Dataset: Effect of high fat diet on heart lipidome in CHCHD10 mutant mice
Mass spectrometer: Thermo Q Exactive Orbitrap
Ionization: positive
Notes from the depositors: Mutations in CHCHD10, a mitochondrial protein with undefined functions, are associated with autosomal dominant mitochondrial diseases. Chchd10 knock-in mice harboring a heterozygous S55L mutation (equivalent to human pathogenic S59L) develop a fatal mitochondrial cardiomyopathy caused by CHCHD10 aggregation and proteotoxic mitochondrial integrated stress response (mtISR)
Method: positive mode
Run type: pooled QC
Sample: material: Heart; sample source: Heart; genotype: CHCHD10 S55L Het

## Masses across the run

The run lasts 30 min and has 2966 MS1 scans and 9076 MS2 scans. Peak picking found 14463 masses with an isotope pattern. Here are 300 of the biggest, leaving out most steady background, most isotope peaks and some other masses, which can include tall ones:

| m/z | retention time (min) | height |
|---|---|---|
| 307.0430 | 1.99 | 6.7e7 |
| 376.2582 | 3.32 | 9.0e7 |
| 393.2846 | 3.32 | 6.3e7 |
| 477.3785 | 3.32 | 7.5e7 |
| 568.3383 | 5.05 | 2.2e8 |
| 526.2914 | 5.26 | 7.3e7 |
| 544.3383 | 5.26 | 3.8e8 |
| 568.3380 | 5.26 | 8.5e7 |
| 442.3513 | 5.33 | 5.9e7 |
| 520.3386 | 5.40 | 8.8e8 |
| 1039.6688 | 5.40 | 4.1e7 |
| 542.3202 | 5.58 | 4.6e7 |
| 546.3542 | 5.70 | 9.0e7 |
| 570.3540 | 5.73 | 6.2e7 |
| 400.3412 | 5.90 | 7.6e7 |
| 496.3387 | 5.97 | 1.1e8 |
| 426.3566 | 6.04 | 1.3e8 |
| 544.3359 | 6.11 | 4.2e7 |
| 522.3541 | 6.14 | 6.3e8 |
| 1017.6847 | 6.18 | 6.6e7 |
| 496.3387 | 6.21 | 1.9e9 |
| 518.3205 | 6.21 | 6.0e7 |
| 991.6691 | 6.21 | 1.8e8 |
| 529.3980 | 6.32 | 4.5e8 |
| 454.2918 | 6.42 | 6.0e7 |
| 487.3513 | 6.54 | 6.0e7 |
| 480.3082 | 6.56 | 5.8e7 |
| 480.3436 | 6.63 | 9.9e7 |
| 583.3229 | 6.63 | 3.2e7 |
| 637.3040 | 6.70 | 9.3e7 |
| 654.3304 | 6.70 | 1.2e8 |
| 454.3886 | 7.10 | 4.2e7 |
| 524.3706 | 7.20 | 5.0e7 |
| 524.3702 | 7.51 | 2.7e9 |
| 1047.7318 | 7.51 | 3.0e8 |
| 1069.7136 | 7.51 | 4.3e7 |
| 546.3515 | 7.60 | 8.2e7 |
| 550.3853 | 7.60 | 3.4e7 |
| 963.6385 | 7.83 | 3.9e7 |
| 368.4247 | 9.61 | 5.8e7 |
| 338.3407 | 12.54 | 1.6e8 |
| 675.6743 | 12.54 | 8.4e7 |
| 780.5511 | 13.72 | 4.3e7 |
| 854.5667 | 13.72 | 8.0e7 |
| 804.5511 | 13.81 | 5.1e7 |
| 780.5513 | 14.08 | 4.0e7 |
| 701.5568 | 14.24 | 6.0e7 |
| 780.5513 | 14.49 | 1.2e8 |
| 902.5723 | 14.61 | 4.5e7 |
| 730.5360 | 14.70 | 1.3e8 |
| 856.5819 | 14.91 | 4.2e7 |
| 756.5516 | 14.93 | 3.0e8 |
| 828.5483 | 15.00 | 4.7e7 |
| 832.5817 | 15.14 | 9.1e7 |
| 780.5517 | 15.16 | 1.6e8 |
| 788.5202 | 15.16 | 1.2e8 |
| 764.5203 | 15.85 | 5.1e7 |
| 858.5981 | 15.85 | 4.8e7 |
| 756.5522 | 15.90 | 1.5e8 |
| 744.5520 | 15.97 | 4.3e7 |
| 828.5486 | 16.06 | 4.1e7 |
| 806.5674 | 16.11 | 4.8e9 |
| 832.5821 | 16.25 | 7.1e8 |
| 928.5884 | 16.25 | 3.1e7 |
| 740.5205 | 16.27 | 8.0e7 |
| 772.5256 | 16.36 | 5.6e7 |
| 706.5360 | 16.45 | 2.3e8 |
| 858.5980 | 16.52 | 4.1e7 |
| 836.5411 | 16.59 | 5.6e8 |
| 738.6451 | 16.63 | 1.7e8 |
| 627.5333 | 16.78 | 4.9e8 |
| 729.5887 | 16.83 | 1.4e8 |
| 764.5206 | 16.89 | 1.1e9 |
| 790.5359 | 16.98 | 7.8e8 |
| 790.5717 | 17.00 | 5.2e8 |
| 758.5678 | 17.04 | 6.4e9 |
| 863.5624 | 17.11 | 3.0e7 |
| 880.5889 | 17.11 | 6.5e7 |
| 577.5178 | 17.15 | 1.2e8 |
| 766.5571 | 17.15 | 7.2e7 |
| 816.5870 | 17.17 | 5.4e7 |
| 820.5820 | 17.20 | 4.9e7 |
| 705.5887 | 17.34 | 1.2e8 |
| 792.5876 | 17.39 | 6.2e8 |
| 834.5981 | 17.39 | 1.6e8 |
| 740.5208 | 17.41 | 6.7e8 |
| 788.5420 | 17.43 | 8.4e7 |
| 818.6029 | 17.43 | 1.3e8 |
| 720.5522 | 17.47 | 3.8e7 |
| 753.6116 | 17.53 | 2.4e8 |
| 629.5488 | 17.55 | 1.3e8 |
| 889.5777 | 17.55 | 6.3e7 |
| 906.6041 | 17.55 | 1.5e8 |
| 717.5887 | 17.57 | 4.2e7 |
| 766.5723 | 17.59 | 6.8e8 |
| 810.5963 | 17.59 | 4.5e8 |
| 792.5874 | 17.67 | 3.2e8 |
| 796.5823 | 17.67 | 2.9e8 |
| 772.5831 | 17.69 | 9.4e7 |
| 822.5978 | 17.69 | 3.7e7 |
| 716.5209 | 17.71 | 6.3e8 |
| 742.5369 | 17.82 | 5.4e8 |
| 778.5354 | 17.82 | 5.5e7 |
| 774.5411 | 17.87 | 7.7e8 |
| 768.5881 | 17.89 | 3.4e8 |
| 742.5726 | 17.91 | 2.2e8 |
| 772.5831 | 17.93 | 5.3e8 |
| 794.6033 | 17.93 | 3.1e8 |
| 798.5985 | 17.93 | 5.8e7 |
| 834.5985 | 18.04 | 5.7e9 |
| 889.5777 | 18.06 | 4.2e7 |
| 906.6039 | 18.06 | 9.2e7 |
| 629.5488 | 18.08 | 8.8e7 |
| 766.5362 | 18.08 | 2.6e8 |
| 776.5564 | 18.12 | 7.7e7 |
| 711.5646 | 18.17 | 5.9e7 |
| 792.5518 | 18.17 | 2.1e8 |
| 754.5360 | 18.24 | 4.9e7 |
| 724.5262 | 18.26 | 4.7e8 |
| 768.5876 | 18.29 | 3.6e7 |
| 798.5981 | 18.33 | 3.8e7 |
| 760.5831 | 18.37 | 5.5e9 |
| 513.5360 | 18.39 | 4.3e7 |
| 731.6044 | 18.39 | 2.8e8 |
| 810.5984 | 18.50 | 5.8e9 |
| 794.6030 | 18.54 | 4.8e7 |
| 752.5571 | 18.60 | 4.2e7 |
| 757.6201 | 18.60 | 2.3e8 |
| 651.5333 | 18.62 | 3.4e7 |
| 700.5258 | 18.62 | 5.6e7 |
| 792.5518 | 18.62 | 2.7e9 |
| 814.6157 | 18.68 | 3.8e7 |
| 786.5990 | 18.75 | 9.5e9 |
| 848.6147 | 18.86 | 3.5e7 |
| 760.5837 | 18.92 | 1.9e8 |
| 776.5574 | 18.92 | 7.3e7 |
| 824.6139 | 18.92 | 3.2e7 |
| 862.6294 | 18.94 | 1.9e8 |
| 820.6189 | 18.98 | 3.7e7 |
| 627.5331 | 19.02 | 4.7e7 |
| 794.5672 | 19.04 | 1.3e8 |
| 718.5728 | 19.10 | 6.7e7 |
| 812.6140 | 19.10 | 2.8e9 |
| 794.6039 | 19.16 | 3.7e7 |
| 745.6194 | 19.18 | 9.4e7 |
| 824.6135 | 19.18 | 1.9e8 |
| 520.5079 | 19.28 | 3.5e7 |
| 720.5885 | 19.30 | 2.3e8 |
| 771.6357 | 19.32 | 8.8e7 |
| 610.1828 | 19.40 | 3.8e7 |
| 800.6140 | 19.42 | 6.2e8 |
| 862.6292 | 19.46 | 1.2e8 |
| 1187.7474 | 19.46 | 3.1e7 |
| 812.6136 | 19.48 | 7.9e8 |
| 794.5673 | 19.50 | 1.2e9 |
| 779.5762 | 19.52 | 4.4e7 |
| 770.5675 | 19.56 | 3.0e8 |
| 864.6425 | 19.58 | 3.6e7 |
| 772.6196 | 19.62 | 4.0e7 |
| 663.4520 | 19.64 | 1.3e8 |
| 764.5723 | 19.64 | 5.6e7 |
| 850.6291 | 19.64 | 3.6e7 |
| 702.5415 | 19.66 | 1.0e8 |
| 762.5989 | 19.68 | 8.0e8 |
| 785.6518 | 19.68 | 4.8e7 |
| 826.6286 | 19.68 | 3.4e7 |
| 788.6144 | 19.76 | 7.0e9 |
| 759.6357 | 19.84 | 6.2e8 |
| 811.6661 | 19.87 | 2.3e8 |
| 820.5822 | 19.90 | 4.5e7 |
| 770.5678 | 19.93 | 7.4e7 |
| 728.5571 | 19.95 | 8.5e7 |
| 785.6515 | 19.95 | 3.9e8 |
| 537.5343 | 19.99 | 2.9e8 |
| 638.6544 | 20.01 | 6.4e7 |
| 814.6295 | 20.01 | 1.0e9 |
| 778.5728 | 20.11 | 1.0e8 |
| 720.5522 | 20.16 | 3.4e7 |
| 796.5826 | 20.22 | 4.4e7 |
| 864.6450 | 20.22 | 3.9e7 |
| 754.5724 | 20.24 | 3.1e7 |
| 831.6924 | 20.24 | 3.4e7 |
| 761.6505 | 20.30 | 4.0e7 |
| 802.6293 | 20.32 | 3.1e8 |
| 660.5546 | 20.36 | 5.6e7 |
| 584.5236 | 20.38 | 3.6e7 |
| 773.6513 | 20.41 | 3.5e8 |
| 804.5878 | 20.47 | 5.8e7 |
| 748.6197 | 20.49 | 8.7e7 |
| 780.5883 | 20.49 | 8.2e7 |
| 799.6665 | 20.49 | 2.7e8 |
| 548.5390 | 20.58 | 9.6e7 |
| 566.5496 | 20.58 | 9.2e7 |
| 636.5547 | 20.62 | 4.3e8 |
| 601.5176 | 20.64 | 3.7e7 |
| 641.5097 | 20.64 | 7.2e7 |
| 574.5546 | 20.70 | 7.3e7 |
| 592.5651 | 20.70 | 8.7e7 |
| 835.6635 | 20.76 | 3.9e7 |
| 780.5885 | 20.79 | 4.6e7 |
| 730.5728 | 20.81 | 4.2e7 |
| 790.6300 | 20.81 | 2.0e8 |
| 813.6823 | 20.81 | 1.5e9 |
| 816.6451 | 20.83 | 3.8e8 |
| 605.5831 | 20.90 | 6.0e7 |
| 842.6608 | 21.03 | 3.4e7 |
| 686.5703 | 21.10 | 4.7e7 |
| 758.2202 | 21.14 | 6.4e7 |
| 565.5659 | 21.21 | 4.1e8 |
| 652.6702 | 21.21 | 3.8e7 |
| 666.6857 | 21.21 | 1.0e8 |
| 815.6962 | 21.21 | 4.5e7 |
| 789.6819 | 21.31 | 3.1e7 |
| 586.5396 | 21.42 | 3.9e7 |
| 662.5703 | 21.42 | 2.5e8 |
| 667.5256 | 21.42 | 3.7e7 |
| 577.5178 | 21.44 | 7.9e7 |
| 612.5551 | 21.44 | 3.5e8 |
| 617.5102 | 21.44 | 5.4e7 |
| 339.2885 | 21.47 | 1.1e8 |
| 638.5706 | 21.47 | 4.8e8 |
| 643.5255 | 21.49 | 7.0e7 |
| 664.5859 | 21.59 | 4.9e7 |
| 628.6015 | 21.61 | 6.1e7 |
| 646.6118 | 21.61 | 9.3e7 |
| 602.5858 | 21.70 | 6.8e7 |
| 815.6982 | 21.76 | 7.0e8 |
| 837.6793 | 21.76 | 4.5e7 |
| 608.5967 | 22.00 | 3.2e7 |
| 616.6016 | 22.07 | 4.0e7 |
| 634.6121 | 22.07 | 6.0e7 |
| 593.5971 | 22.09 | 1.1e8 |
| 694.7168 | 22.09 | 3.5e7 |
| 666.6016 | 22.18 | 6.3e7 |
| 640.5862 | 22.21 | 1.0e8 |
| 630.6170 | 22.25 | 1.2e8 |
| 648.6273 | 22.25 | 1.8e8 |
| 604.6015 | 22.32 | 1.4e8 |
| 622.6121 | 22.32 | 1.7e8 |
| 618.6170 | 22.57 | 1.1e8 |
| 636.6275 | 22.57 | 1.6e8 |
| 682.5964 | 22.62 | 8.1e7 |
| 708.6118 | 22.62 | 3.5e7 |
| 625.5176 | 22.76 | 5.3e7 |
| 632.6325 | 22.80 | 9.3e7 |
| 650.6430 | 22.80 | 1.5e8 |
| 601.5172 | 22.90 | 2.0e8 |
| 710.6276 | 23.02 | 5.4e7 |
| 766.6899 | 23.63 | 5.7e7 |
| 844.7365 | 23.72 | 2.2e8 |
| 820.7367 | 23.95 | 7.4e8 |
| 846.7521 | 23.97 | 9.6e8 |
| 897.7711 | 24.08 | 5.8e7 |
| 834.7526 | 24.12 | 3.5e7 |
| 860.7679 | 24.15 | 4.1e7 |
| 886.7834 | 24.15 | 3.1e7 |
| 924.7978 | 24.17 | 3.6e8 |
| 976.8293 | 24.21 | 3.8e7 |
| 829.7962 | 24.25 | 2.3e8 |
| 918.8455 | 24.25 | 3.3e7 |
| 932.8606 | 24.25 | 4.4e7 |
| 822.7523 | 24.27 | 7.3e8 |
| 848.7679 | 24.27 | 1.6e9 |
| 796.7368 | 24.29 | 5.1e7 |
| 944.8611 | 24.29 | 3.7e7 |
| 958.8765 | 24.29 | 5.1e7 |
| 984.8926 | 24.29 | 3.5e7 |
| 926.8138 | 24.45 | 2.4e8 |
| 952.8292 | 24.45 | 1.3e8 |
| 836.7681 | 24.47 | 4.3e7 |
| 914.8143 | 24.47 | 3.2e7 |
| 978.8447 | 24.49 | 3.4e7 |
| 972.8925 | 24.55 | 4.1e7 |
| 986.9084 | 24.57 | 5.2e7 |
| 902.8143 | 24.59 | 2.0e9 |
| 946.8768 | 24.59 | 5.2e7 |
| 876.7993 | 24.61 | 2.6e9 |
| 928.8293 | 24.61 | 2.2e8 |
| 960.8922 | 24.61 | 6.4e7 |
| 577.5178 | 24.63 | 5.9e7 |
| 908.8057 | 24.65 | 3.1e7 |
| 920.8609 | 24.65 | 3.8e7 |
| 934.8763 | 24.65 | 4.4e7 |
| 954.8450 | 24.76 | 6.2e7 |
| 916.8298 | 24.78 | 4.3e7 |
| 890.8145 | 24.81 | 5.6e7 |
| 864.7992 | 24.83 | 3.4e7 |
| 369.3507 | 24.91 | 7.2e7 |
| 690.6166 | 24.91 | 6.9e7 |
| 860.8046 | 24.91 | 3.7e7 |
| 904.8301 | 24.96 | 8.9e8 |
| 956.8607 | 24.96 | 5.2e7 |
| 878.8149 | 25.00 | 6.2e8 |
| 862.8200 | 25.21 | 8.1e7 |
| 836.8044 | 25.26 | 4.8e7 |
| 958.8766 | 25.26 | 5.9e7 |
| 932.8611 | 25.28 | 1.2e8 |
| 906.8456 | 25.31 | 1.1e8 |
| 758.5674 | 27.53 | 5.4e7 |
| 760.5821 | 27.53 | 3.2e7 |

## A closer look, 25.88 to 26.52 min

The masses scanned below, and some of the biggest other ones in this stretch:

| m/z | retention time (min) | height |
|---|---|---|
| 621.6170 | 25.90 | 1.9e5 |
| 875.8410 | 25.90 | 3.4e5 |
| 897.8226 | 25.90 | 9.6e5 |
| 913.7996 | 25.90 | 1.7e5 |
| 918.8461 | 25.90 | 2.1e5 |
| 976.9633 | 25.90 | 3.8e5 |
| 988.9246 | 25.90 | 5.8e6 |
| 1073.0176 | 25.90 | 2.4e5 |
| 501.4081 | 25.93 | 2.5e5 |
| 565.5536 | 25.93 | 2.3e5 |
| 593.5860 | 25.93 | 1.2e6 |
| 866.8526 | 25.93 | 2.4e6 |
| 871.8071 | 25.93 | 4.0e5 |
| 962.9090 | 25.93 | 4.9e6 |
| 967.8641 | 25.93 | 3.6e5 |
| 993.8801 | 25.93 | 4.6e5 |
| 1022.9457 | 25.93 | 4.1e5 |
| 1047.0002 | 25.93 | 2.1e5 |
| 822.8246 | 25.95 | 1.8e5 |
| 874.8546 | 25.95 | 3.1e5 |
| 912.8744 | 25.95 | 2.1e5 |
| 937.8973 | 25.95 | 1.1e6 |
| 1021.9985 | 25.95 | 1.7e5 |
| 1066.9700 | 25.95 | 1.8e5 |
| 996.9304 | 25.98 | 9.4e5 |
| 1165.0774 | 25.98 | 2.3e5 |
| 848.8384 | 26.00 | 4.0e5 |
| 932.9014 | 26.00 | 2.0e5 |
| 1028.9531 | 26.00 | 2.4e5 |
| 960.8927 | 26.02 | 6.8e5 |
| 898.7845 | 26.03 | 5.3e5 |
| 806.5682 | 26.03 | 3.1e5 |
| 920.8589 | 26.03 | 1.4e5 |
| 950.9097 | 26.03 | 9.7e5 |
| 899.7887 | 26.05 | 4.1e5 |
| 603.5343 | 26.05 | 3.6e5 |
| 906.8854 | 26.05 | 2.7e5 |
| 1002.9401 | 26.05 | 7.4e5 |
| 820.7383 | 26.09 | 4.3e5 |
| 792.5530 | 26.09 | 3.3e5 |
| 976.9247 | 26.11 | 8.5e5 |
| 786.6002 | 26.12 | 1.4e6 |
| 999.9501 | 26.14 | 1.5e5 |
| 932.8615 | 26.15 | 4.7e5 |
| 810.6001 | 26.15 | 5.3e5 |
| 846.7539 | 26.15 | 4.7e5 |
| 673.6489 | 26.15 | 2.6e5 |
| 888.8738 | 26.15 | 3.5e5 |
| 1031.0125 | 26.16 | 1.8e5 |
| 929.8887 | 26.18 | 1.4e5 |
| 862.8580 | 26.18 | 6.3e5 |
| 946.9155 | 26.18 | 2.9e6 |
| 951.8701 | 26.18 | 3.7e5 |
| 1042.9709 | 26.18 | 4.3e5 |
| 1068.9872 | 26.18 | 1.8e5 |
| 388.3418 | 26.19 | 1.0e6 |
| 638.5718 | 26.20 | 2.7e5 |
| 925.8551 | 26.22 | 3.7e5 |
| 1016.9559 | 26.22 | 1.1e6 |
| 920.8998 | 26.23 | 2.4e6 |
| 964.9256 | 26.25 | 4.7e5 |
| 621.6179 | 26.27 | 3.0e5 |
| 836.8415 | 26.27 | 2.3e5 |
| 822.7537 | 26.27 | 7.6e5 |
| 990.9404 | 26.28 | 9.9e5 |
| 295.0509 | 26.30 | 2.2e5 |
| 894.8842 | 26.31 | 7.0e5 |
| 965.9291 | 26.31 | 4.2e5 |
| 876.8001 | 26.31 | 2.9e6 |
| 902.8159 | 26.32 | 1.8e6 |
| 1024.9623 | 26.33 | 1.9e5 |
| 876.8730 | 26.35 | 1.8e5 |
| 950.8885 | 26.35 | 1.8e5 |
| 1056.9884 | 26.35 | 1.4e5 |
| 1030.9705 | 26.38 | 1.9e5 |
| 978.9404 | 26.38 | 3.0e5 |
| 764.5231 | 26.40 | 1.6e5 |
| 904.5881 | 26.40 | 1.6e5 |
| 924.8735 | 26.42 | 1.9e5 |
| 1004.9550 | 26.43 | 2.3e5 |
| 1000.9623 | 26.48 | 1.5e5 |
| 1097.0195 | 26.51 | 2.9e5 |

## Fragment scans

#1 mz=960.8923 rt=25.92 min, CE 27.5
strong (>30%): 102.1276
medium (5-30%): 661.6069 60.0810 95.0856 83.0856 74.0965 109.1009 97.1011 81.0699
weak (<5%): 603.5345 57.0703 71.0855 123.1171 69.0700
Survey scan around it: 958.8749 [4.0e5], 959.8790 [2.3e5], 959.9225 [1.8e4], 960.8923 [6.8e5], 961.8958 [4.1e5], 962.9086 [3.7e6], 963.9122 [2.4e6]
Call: The ion is C61H118NO6+. Estimated probability 0.97. Class: Glycerolipids. This scan alone may not settle the call.
Peaks: 603.5345 = C39H71O4+ | 109.1009 = C8H13+ | 97.1011 = C7H13+ | 95.0856 = C7H11+ | 83.0856 = C6H11+ | 81.0699 = C6H9+ | 71.0855 = C5H11+ | 57.0703 = C4H9+

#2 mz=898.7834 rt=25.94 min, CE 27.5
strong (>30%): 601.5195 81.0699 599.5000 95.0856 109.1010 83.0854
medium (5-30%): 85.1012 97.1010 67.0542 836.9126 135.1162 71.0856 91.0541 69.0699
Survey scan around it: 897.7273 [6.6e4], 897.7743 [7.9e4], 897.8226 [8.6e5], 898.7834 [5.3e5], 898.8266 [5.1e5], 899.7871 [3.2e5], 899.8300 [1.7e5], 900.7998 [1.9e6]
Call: C57H104NO6+; most likely C57H100O6 as [M+NH4]+. No structure assigned. Estimated probability 0.93. Class: Glycerolipids.
Peaks: 601.5195 = C39H69O4+ | 135.1162 = C10H15+ | 109.1010 = C8H13+ | 97.1010 = C7H13+ | 95.0856 = C7H11+ | 91.0541 = C7H7+ | 85.1012 = C6H13+ | 83.0854 = C6H11+ | 81.0699 = C6H9+ | 71.0856 = C5H11+ | 69.0699 = C5H9+ | 67.0542 = C5H7+

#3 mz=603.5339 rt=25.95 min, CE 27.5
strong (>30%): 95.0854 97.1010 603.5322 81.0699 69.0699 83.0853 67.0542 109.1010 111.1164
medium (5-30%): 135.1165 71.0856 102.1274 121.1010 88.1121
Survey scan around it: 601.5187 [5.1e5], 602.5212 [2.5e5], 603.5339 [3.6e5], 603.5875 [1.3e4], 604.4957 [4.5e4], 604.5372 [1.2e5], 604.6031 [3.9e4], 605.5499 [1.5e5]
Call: C39H71O4+; most likely C39H72O5 as [M+H-H2O]+. No structure assigned. Estimated probability 0.92. Class: Glycerolipids.
Peaks: 603.5322 = precursor | 135.1165 = C10H15+ | 121.1010 = C9H13+ | 111.1164 = C8H15+ | 109.1010 = C8H13+ | 97.1010 = C7H13+ | 95.0854 = C7H11+ | 83.0853 = C6H11+ | 81.0699 = C6H9+ | 71.0856 = C5H11+ | 69.0699 = C5H9+ | 67.0542 = C5H7+

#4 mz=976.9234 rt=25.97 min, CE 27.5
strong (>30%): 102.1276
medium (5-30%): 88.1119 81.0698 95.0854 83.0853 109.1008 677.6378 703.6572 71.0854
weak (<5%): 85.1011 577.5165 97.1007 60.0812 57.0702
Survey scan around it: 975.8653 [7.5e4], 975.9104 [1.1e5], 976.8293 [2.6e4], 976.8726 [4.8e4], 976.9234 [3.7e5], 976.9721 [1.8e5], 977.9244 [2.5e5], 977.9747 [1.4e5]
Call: Tentative composition C62H122NO6+. Estimated probability 0.82.
Peaks: 703.6572 = C46H87O4+ | 577.5165 = C37H69O4+ | 109.1008 = C8H13+ | 97.1007 = C7H13+ | 95.0854 = C7H11+ | 85.1011 = C6H13+ | 83.0853 = C6H11+ | 81.0698 = C6H9+ | 71.0854 = C5H11+

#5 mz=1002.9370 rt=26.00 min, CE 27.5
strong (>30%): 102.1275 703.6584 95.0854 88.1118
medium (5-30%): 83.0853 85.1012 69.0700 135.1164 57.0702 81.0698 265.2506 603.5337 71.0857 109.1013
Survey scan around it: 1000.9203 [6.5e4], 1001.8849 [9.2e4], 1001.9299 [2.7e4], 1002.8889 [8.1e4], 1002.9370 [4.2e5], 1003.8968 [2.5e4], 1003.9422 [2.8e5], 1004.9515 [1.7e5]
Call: The ion is C64H124NO6+. Estimated probability 0.98. Class: Glycerolipids.
Peaks: 703.6584 = C46H87O4+ | 603.5337 = C39H71O4+ | 135.1164 = C10H15+ | 109.1013 = C8H13+ | 95.0854 = C7H11+ | 85.1012 = C6H13+ | 83.0853 = C6H11+ | 81.0698 = C6H9+ | 71.0857 = C5H11+ | 69.0700 = C5H9+ | 57.0702 = C4H9+

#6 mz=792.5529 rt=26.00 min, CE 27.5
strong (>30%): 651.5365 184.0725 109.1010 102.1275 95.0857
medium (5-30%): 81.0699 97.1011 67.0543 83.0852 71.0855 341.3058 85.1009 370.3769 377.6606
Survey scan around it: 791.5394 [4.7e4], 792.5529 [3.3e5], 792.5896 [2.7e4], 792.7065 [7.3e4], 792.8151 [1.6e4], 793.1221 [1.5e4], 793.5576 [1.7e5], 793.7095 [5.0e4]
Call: The ion is C45H79NO8P+. Estimated probability 1.00.
Peaks: 109.1010 = C8H13+ | 102.1275 = C6H16N+ | 97.1011 = C7H13+ | 95.0857 = C7H11+ | 85.1009 = C6H13+ | 83.0852 = C6H11+ | 81.0699 = C6H9+ | 71.0855 = C5H11+ | 67.0543 = C5H7+

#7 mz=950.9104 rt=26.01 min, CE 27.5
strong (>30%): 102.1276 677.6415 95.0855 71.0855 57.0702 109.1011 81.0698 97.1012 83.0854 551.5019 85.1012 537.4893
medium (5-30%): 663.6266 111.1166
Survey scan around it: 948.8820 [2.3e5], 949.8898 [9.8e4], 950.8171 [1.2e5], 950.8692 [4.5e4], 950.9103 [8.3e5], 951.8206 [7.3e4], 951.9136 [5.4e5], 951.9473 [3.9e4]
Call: The ion is C60H120NO6+. Estimated probability 0.98. Class: Glycerolipids.
Peaks: 677.6415 = C44H85O4+ | 663.6266 = C43H83O4+ | 551.5019 = C35H67O4+ | 111.1166 = C8H15+ | 109.1011 = C8H13+ | 97.1012 = C7H13+ | 95.0855 = C7H11+ | 85.1012 = C6H13+ | 83.0854 = C6H11+ | 81.0698 = C6H9+ | 71.0855 = C5H11+ | 57.0702 = C4H9+

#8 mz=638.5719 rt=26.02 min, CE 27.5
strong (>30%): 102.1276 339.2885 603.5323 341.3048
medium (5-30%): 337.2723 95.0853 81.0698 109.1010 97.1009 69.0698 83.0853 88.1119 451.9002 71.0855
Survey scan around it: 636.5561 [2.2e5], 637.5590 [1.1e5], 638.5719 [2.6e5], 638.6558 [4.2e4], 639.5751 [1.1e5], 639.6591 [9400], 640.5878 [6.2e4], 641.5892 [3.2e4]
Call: The ion is C39H76NO5+. Estimated probability 0.99. Class: Glycerolipids.
Peaks: 603.5323 = C39H71O4+ loss of H2O + NH3 | 341.3048 = C21H41O3+ | 339.2885 = C21H39O3+ | 337.2723 = C21H37O3+ | 109.1010 = C8H13+ | 97.1009 = C7H13+ | 95.0853 = C7H11+ | 83.0853 = C6H11+ | 81.0698 = C6H9+ | 71.0855 = C5H11+ | 69.0698 = C5H9+

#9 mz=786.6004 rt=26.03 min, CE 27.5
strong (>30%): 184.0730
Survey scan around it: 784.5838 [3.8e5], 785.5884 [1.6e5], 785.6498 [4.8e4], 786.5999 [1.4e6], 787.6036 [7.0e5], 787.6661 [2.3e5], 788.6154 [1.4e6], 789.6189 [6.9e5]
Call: The ion is C44H85NO8P+. Estimated probability 1.00.

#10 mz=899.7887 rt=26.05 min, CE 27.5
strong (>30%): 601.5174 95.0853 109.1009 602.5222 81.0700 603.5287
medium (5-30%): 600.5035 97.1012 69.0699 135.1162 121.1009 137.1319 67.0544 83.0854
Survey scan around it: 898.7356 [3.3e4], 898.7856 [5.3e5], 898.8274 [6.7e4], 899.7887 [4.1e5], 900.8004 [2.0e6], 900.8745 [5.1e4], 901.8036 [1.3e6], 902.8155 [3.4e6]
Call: Tentative composition C57H104NO6+.

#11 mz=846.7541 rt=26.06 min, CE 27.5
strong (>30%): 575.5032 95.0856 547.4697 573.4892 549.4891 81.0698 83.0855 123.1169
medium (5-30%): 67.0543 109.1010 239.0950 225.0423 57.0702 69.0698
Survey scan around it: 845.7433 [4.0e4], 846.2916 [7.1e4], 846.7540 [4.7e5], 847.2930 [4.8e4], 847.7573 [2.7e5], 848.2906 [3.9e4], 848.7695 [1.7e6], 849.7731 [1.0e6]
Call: [M+NH4]+ of TG 50:3, C53H96O6 (rule-based lipid annotation).
Peaks: 575.5032 = C37H67O4+ | 547.4697 = C35H63O4+ | 123.1169 = C9H15+ | 109.1010 = C8H13+ | 95.0856 = C7H11+ | 83.0855 = C6H11+ | 81.0698 = C6H9+ | 69.0698 = C5H9+ | 67.0543 = C5H7+ | 57.0702 = C4H9+

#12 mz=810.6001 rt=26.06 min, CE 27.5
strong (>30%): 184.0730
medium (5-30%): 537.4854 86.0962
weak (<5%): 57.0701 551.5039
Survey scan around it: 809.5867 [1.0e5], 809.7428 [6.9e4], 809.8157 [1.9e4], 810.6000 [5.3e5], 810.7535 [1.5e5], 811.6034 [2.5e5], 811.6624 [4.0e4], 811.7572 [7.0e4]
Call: Level 3: PC 38:4 | C46H84NO8P | [M+H]+.
Peaks: 537.4854 = C34H65O4+ | 86.0962 = C5H12N+

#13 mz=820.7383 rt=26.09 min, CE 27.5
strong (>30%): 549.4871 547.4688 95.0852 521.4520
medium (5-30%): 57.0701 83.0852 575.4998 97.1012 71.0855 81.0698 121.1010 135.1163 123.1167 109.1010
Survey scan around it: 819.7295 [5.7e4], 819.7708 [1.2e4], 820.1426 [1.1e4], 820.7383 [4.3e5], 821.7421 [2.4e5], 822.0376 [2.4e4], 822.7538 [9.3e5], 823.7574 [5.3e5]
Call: triacylglycerol; TG 48:2; C51H94O6; [M+NH4]+.
Peaks: 549.4871 = C35H65O4+ | 135.1163 = C10H15+ | 123.1167 = C9H15+ | 121.1010 = C9H13+ | 109.1010 = C8H13+ | 97.1012 = C7H13+ | 95.0852 = C7H11+ | 83.0852 = C6H11+ | 81.0698 = C6H9+ | 71.0855 = C5H11+ | 57.0701 = C4H9+

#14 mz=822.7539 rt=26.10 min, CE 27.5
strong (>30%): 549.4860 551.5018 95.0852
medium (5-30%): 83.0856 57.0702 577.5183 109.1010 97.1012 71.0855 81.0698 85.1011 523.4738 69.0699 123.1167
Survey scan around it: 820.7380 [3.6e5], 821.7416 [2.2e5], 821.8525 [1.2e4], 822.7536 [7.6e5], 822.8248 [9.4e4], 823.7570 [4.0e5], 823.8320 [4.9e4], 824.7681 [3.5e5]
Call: Level 3: TG 48:1 | C51H96O6 | [M+NH4]+.
Peaks: 577.5183 = C37H69O4+ | 551.5018 = C35H67O4+ | 549.4860 = C35H65O4+ | 123.1167 = C9H15+ | 109.1010 = C8H13+ | 97.1012 = C7H13+ | 95.0852 = C7H11+ | 85.1011 = C6H13+ | 83.0856 = C6H11+ | 81.0698 = C6H9+ | 71.0855 = C5H11+ | 69.0699 = C5H9+ | 57.0702 = C4H9+

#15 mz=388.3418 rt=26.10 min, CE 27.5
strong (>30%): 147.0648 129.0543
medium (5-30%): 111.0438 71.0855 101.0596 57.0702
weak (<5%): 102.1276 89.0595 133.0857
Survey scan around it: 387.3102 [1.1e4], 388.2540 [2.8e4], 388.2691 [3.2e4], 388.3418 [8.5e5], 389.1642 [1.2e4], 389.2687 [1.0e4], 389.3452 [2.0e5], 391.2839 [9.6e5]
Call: The ion is C22H46NO4+. Estimated probability 1.00. Class: Fatty Acyls.
Peaks: 147.0648 = C6H11O4+ | 129.0543 = C6H9O3+ | 111.0438 = C6H7O2+ | 101.0596 = C5H9O2+ | 71.0855 = C5H11+ | 57.0702 = C4H9+

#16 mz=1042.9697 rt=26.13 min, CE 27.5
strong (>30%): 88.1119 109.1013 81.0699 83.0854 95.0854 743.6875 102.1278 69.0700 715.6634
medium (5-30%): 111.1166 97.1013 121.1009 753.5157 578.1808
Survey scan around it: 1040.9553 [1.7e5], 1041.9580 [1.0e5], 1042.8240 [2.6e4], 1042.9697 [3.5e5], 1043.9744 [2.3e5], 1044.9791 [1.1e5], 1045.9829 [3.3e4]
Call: The ion is C67H128NO6+. Estimated probability 1.00. Class: Glycerolipids.
Peaks: 743.6875 = C49H91O4+ | 121.1009 = C9H13+ | 111.1166 = C8H15+ | 109.1013 = C8H13+ | 97.1013 = C7H13+ | 95.0854 = C7H11+ | 83.0854 = C6H11+ | 81.0699 = C6H9+ | 69.0700 = C5H9+

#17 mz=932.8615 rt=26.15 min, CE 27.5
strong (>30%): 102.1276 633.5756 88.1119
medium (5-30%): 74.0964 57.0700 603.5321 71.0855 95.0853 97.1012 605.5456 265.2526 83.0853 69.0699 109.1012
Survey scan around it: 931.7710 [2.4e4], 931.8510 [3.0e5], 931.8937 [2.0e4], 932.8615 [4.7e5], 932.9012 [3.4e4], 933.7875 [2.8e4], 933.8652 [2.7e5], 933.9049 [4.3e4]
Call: The ion is C59H114NO6+. Estimated probability 0.96. Class: Glycerolipids.
Peaks: 603.5321 = C39H71O4+ | 265.2526 = C18H33O+ | 109.1012 = C8H13+ | 97.1012 = C7H13+ | 95.0853 = C7H11+ | 83.0853 = C6H11+ | 71.0855 = C5H11+ | 69.0699 = C5H9+ | 57.0700 = C4H9+

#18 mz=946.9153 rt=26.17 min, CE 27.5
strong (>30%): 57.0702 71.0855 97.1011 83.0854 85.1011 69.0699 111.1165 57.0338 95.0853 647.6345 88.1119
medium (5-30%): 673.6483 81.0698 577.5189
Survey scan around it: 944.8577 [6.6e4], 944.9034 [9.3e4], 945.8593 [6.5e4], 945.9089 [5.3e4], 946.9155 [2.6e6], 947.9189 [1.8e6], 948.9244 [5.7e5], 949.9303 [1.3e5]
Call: The ion is C61H120NO5+. This ion alone may not settle the call. Estimated probability 0.91.
Peaks: 673.6483 = C45H85O3+ | 647.6345 = C43H83O3+ | 577.5189 = C37H69O4+ | 111.1165 = C8H15+ | 97.1011 = C7H13+ | 95.0853 = C7H11+ | 88.1119 = C5H14N+ | 85.1011 = C6H13+ | 83.0854 = C6H11+ | 81.0698 = C6H9+ | 71.0855 = C5H11+ | 69.0699 = C5H9+ | 57.0702 = C4H9+ | 57.0338 = C3H5O+

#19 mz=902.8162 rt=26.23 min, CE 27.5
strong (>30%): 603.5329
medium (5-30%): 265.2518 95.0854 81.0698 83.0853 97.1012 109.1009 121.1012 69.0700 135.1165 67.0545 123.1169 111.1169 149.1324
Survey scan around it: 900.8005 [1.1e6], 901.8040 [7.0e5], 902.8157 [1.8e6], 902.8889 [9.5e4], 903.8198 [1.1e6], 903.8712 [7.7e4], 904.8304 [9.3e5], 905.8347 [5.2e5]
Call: [M+NH4]+ of TG 54:3, C57H104O6 (rule-based lipid annotation).
Peaks: 603.5329 = C39H71O4+ | 265.2518 = C18H33O+ | 149.1324 = C11H17+ | 135.1165 = C10H15+ | 123.1169 = C9H15+ | 121.1012 = C9H13+ | 111.1169 = C8H15+ | 109.1009 = C8H13+ | 97.1012 = C7H13+ | 95.0854 = C7H11+ | 83.0853 = C6H11+ | 81.0698 = C6H9+ | 69.0700 = C5H9+ | 67.0545 = C5H7+

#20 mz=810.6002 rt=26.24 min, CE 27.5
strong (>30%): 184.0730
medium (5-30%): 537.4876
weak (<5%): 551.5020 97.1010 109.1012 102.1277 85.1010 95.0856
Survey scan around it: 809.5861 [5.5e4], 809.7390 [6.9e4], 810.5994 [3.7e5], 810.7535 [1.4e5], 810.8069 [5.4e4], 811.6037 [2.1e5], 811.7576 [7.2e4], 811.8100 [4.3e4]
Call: PC 38:4, C46H84NO8P, [M+H]+; phosphatidylcholine by its class-specific fragments.
Peaks: 551.5020 = C35H67O4+ | 537.4876 = C34H65O4+ | 109.1012 = C8H13+ | 102.1277 = C6H16N+ | 97.1010 = C7H13+ | 85.1010 = C6H13+

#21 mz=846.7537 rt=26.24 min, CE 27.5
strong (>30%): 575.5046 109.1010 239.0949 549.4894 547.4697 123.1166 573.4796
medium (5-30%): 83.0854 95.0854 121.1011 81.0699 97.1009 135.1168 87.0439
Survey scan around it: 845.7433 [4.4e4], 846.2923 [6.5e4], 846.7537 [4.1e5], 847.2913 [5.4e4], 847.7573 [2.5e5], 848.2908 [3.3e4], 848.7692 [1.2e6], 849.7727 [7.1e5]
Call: Lipid: TG 50:3 (C53H96O6, [M+NH4]+). Only the total of carbons and double bonds is known.
Peaks: 575.5046 = C37H67O4+ | 547.4697 = C35H63O4+ | 135.1168 = C10H15+ | 123.1166 = C9H15+ | 121.1011 = C9H13+ | 109.1010 = C8H13+ | 97.1009 = C7H13+ | 95.0854 = C7H11+ | 87.0439 = C4H7O2+ | 83.0854 = C6H11+ | 81.0699 = C6H9+

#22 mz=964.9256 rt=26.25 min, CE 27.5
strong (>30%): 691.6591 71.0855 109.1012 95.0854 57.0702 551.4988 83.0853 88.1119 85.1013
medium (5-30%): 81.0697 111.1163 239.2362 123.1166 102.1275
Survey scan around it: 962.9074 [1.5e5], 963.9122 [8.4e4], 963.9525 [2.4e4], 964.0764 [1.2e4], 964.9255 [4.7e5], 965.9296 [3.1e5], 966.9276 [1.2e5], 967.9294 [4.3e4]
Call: The ion is C61H122NO6+. Estimated probability 0.98.
Peaks: 691.6591 = C45H87O4+ | 239.2362 = C16H31O+ | 123.1166 = C9H15+ | 111.1163 = C8H15+ | 109.1012 = C8H13+ | 95.0854 = C7H11+ | 85.1013 = C6H13+ | 83.0853 = C6H11+ | 81.0697 = C6H9+ | 71.0855 = C5H11+ | 57.0702 = C4H9+

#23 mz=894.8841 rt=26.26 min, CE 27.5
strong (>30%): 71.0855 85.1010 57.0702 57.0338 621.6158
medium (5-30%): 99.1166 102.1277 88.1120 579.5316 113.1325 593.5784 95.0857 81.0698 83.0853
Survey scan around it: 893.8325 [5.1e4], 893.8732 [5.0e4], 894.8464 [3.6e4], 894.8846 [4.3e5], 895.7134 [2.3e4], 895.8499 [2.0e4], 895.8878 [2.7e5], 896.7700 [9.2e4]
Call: Fragments with one fitting formula: 113.1325 C8H17+, 102.1277 C6H16N+, 99.1166 C7H15+, 95.0857 C7H11+, 88.1120 C5H14N+, 85.1010 C6H13+, 83.0853 C6H11+, 81.0698 C6H9+, 71.0855 C5H11+, 57.0702 C4H9+, 57.0338 C3H5O+. Formula: undetermined. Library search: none.

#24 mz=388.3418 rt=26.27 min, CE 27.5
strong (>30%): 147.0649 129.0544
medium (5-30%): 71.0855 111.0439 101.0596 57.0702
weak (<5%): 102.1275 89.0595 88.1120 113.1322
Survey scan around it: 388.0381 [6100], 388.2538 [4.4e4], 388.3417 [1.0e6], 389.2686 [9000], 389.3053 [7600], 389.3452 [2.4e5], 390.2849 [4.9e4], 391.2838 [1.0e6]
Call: The ion is C22H46NO4+. Estimated probability 1.00. Class: Fatty Acyls.
Peaks: 147.0649 = C6H11O4+ | 129.0544 = C6H9O3+ | 111.0439 = C6H7O2+ | 101.0596 = C5H9O2+ | 71.0855 = C5H11+ | 57.0702 = C4H9+

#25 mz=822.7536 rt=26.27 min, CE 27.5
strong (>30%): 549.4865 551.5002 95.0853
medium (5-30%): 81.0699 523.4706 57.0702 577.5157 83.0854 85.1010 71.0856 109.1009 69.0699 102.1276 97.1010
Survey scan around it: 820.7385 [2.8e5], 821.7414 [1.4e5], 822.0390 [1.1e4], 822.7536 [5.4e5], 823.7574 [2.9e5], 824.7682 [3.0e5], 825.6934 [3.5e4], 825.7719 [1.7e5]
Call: The ion is C51H100NO6+. Estimated probability 1.00. Class: Glycerolipids.
Peaks: 549.4865 = C35H65O4+ | 523.4706 = C33H63O4+ | 109.1009 = C8H13+ | 97.1010 = C7H13+ | 95.0853 = C7H11+ | 85.1010 = C6H13+ | 83.0854 = C6H11+ | 81.0699 = C6H9+ | 71.0856 = C5H11+ | 69.0699 = C5H9+ | 57.0702 = C4H9+

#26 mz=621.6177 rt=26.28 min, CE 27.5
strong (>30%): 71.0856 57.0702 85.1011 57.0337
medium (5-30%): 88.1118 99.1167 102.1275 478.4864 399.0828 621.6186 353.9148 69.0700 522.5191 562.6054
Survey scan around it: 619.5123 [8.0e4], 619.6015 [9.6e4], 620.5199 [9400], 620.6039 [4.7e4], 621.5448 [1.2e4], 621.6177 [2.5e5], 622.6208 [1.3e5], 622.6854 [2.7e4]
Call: Fragments with one fitting formula: 102.1275 C6H16N+, 99.1167 C7H15+, 88.1118 C5H14N+, 85.1011 C6H13+, 71.0856 C5H11+, 69.0700 C5H9+, 57.0702 C4H9+, 57.0337 C3H5O+. Formula: undetermined. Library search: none.

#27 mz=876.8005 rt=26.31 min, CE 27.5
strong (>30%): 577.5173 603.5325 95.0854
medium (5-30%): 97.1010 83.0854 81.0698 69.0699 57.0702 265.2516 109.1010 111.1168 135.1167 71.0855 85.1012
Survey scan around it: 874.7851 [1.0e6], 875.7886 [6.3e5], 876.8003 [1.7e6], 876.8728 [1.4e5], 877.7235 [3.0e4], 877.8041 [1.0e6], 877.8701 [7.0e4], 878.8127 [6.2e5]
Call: Level 3: TG 52:2 | C55H102O6 | [M+NH4]+.
Peaks: 603.5325 = C39H71O4+ | 577.5173 = C37H69O4+ | 265.2516 = C18H33O+ | 135.1167 = C10H15+ | 111.1168 = C8H15+ | 109.1010 = C8H13+ | 97.1010 = C7H13+ | 95.0854 = C7H11+ | 85.1012 = C6H13+ | 83.0854 = C6H11+ | 81.0698 = C6H9+ | 71.0855 = C5H11+ | 69.0699 = C5H9+ | 57.0702 = C4H9+

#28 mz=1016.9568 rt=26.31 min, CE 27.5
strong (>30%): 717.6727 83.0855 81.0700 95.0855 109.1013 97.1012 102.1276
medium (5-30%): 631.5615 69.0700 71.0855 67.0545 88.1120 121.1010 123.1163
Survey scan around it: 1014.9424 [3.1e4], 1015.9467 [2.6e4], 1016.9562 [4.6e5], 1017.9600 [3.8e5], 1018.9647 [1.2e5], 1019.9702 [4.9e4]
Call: The ion is C65H126NO6+. Estimated probability 0.95. Class: Glycerolipids.
Peaks: 717.6727 = C47H89O4+ | 123.1163 = C9H15+ | 121.1010 = C9H13+ | 109.1013 = C8H13+ | 97.1012 = C7H13+ | 95.0855 = C7H11+ | 83.0855 = C6H11+ | 81.0700 = C6H9+ | 71.0855 = C5H11+ | 69.0700 = C5H9+ | 67.0545 = C5H7+

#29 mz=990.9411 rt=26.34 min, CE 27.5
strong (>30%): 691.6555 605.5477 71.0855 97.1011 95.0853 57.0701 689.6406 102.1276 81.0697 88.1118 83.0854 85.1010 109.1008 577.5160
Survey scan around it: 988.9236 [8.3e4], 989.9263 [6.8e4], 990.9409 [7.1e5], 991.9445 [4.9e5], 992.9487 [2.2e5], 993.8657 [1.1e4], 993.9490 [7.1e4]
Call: The ion is C63H124NO6+. Estimated probability 0.96. Class: Glycerolipids.
Peaks: 689.6406 = C45H85O4+ | 605.5477 = C39H73O4+ | 577.5160 = C37H69O4+ | 109.1008 = C8H13+ | 97.1011 = C7H13+ | 95.0853 = C7H11+ | 85.1010 = C6H13+ | 83.0854 = C6H11+ | 81.0697 = C6H9+ | 71.0855 = C5H11+ | 57.0701 = C4H9+

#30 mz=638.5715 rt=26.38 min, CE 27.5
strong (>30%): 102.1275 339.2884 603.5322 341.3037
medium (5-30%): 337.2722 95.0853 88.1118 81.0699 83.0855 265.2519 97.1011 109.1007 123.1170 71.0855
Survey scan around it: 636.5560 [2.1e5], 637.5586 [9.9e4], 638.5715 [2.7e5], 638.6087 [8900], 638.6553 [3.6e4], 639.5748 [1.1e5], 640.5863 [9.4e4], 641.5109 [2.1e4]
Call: The ion is C39H76NO5+. Estimated probability 0.99. Class: Glycerolipids.
Peaks: 603.5322 = C39H71O4+ loss of H2O + NH3 | 341.3037 = C21H41O3+ | 339.2884 = C21H39O3+ | 337.2722 = C21H37O3+ | 265.2519 = C18H33O+ | 123.1170 = C9H15+ | 109.1007 = C8H13+ | 97.1011 = C7H13+ | 95.0853 = C7H11+ | 83.0855 = C6H11+ | 81.0699 = C6H9+ | 71.0855 = C5H11+

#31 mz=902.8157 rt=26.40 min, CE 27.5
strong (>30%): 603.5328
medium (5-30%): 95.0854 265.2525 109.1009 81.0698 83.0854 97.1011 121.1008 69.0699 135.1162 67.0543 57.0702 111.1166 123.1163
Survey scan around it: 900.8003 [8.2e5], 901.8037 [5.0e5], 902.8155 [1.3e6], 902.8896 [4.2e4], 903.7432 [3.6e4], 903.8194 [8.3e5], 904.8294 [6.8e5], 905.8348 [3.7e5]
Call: [M+NH4]+ of TG 54:3, C57H104O6 (rule-based lipid annotation).
Peaks: 603.5328 = C39H71O4+ | 265.2525 = C18H33O+ | 135.1162 = C10H15+ | 123.1163 = C9H15+ | 121.1008 = C9H13+ | 111.1166 = C8H15+ | 109.1009 = C8H13+ | 97.1011 = C7H13+ | 95.0854 = C7H11+ | 83.0854 = C6H11+ | 81.0698 = C6H9+ | 69.0699 = C5H9+ | 67.0543 = C5H7+ | 57.0702 = C4H9+

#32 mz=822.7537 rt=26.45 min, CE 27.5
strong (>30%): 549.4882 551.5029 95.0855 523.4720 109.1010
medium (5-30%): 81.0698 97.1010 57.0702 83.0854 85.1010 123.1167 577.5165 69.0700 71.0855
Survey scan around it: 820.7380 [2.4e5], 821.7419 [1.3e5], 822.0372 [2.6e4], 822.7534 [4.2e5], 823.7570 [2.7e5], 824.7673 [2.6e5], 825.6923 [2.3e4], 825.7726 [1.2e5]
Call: Lipid: TG 48:1 (C51H96O6, [M+NH4]+). Sum composition; the individual chains are not resolved.
Peaks: 577.5165 = C37H69O4+ | 551.5029 = C35H67O4+ | 549.4882 = C35H65O4+ | 523.4720 = C33H63O4+ | 123.1167 = C9H15+ | 109.1010 = C8H13+ | 97.1010 = C7H13+ | 95.0855 = C7H11+ | 85.1010 = C6H13+ | 83.0854 = C6H11+ | 81.0698 = C6H9+ | 71.0855 = C5H11+ | 69.0700 = C5H9+ | 57.0702 = C4H9+

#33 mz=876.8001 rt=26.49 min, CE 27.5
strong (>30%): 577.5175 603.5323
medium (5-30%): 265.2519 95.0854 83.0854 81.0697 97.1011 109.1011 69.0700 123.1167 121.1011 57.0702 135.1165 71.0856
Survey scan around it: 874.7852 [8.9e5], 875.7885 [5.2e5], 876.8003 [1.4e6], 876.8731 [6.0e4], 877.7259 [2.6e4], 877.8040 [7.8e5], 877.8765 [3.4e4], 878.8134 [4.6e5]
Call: [M+NH4]+ of TG 52:2, C55H102O6 (rule-based lipid annotation).
Peaks: 603.5323 = C39H71O4+ | 577.5175 = C37H69O4+ | 265.2519 = C18H33O+ | 135.1165 = C10H15+ | 123.1167 = C9H15+ | 121.1011 = C9H13+ | 109.1011 = C8H13+ | 97.1011 = C7H13+ | 95.0854 = C7H11+ | 83.0854 = C6H11+ | 81.0697 = C6H9+ | 71.0856 = C5H11+ | 69.0700 = C5H9+ | 57.0702 = C4H9+

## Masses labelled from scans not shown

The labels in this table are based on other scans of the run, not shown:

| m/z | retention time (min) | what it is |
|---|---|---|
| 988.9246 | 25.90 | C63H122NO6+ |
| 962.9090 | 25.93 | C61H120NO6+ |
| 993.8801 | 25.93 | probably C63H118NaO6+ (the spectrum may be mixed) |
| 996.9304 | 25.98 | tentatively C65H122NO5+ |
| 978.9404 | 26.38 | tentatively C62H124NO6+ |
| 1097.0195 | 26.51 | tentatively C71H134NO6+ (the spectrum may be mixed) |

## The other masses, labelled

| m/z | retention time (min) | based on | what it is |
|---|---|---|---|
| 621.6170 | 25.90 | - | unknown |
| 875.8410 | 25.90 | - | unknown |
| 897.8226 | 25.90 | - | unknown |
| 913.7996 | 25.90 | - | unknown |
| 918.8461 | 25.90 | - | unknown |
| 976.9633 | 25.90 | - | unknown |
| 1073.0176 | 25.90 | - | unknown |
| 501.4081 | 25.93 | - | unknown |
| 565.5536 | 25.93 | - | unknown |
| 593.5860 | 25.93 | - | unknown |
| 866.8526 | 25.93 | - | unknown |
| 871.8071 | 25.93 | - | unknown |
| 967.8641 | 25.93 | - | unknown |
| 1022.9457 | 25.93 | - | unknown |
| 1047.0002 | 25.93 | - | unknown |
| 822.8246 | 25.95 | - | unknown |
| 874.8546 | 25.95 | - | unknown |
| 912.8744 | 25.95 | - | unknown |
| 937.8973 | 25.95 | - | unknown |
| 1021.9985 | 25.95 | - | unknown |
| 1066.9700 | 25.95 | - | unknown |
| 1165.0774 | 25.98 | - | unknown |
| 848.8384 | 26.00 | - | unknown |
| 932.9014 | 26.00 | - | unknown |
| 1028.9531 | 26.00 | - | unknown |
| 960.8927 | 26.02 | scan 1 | probably C61H118NO6+ |
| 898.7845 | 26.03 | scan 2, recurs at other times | probably C57H100O6 [M+NH4]+ (perhaps background, or a peak's tail) |
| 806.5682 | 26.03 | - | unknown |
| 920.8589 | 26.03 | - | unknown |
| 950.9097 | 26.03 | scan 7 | C60H120NO6+ |
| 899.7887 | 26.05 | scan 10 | perhaps an isotope peak of C57H104NO6+ |
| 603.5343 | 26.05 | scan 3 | probably C39H72O5 [M+H-H2O]+ |
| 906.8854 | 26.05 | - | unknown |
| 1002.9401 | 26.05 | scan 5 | C64H124NO6+ |
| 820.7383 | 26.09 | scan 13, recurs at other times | TG 48:2, C51H94O6 [M+NH4]+ (perhaps background, or a peak's tail) |
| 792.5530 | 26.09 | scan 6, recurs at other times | C45H79NO8P+ (perhaps background, or a peak's tail) |
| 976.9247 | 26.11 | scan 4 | tentatively C62H122NO6+ |
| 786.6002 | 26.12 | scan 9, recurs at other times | C44H85NO8P+ (perhaps background, or a peak's tail) |
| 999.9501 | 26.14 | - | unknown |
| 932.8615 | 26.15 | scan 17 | C59H114NO6+ |
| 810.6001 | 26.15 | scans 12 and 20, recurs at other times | PC 38:4, C46H84NO8P [M+H]+ (perhaps background, or a peak's tail) |
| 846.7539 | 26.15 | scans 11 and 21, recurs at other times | TG 50:3, C53H96O6 [M+NH4]+ (perhaps background, or a peak's tail) |
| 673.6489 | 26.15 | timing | probably an in-source fragment of the molecule that gives 946.9155 (C61H116O5) |
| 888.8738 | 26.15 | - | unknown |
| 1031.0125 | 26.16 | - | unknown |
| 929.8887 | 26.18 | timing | probably [M+H]+ of the molecule that gives 946.9155 (C61H116O5) |
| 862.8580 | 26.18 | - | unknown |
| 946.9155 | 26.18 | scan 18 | probably C61H120NO5+, which with 929.8887, 951.8701 and 673.6489 fits [M+NH4]+ of C61H116O5 |
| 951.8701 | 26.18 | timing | probably [M+Na]+ of the molecule that gives 946.9155 (C61H116O5) |
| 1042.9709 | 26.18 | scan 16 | C67H128NO6+ |
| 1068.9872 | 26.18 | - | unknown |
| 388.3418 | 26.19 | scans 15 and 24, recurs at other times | C22H46NO4+ (perhaps background, or a peak's tail) |
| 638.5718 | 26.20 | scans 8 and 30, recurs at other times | C39H76NO5+ (perhaps background, or a peak's tail) |
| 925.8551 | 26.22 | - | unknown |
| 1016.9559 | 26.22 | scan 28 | C65H126NO6+ |
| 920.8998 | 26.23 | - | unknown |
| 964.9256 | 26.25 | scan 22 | C61H122NO6+ |
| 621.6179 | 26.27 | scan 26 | unknown |
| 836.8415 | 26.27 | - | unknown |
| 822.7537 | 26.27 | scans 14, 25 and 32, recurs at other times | TG 48:1, C51H96O6 [M+NH4]+ (perhaps background, or a peak's tail) |
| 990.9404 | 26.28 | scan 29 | C63H124NO6+ |
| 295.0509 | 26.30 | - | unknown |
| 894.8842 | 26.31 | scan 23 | unknown |
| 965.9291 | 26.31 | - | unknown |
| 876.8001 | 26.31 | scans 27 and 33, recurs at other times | TG 52:2, C55H102O6 [M+NH4]+ (perhaps background, or a peak's tail) |
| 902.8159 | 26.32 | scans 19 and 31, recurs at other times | TG 54:3, C57H104O6 [M+NH4]+ (perhaps background, or a peak's tail) |
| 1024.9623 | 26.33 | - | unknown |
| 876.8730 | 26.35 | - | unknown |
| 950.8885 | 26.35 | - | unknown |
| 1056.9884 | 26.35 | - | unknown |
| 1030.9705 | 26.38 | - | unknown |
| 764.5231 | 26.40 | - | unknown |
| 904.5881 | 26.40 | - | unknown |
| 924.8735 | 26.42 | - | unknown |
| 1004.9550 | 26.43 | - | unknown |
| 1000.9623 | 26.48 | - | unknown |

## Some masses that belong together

- At 26.18 min, 4 masses probably come from one molecule, C61H116O5: 946.9155 [M+NH4]+, 929.8887 [M+H]+, 951.8701 [M+Na]+ and 673.6489 fragment.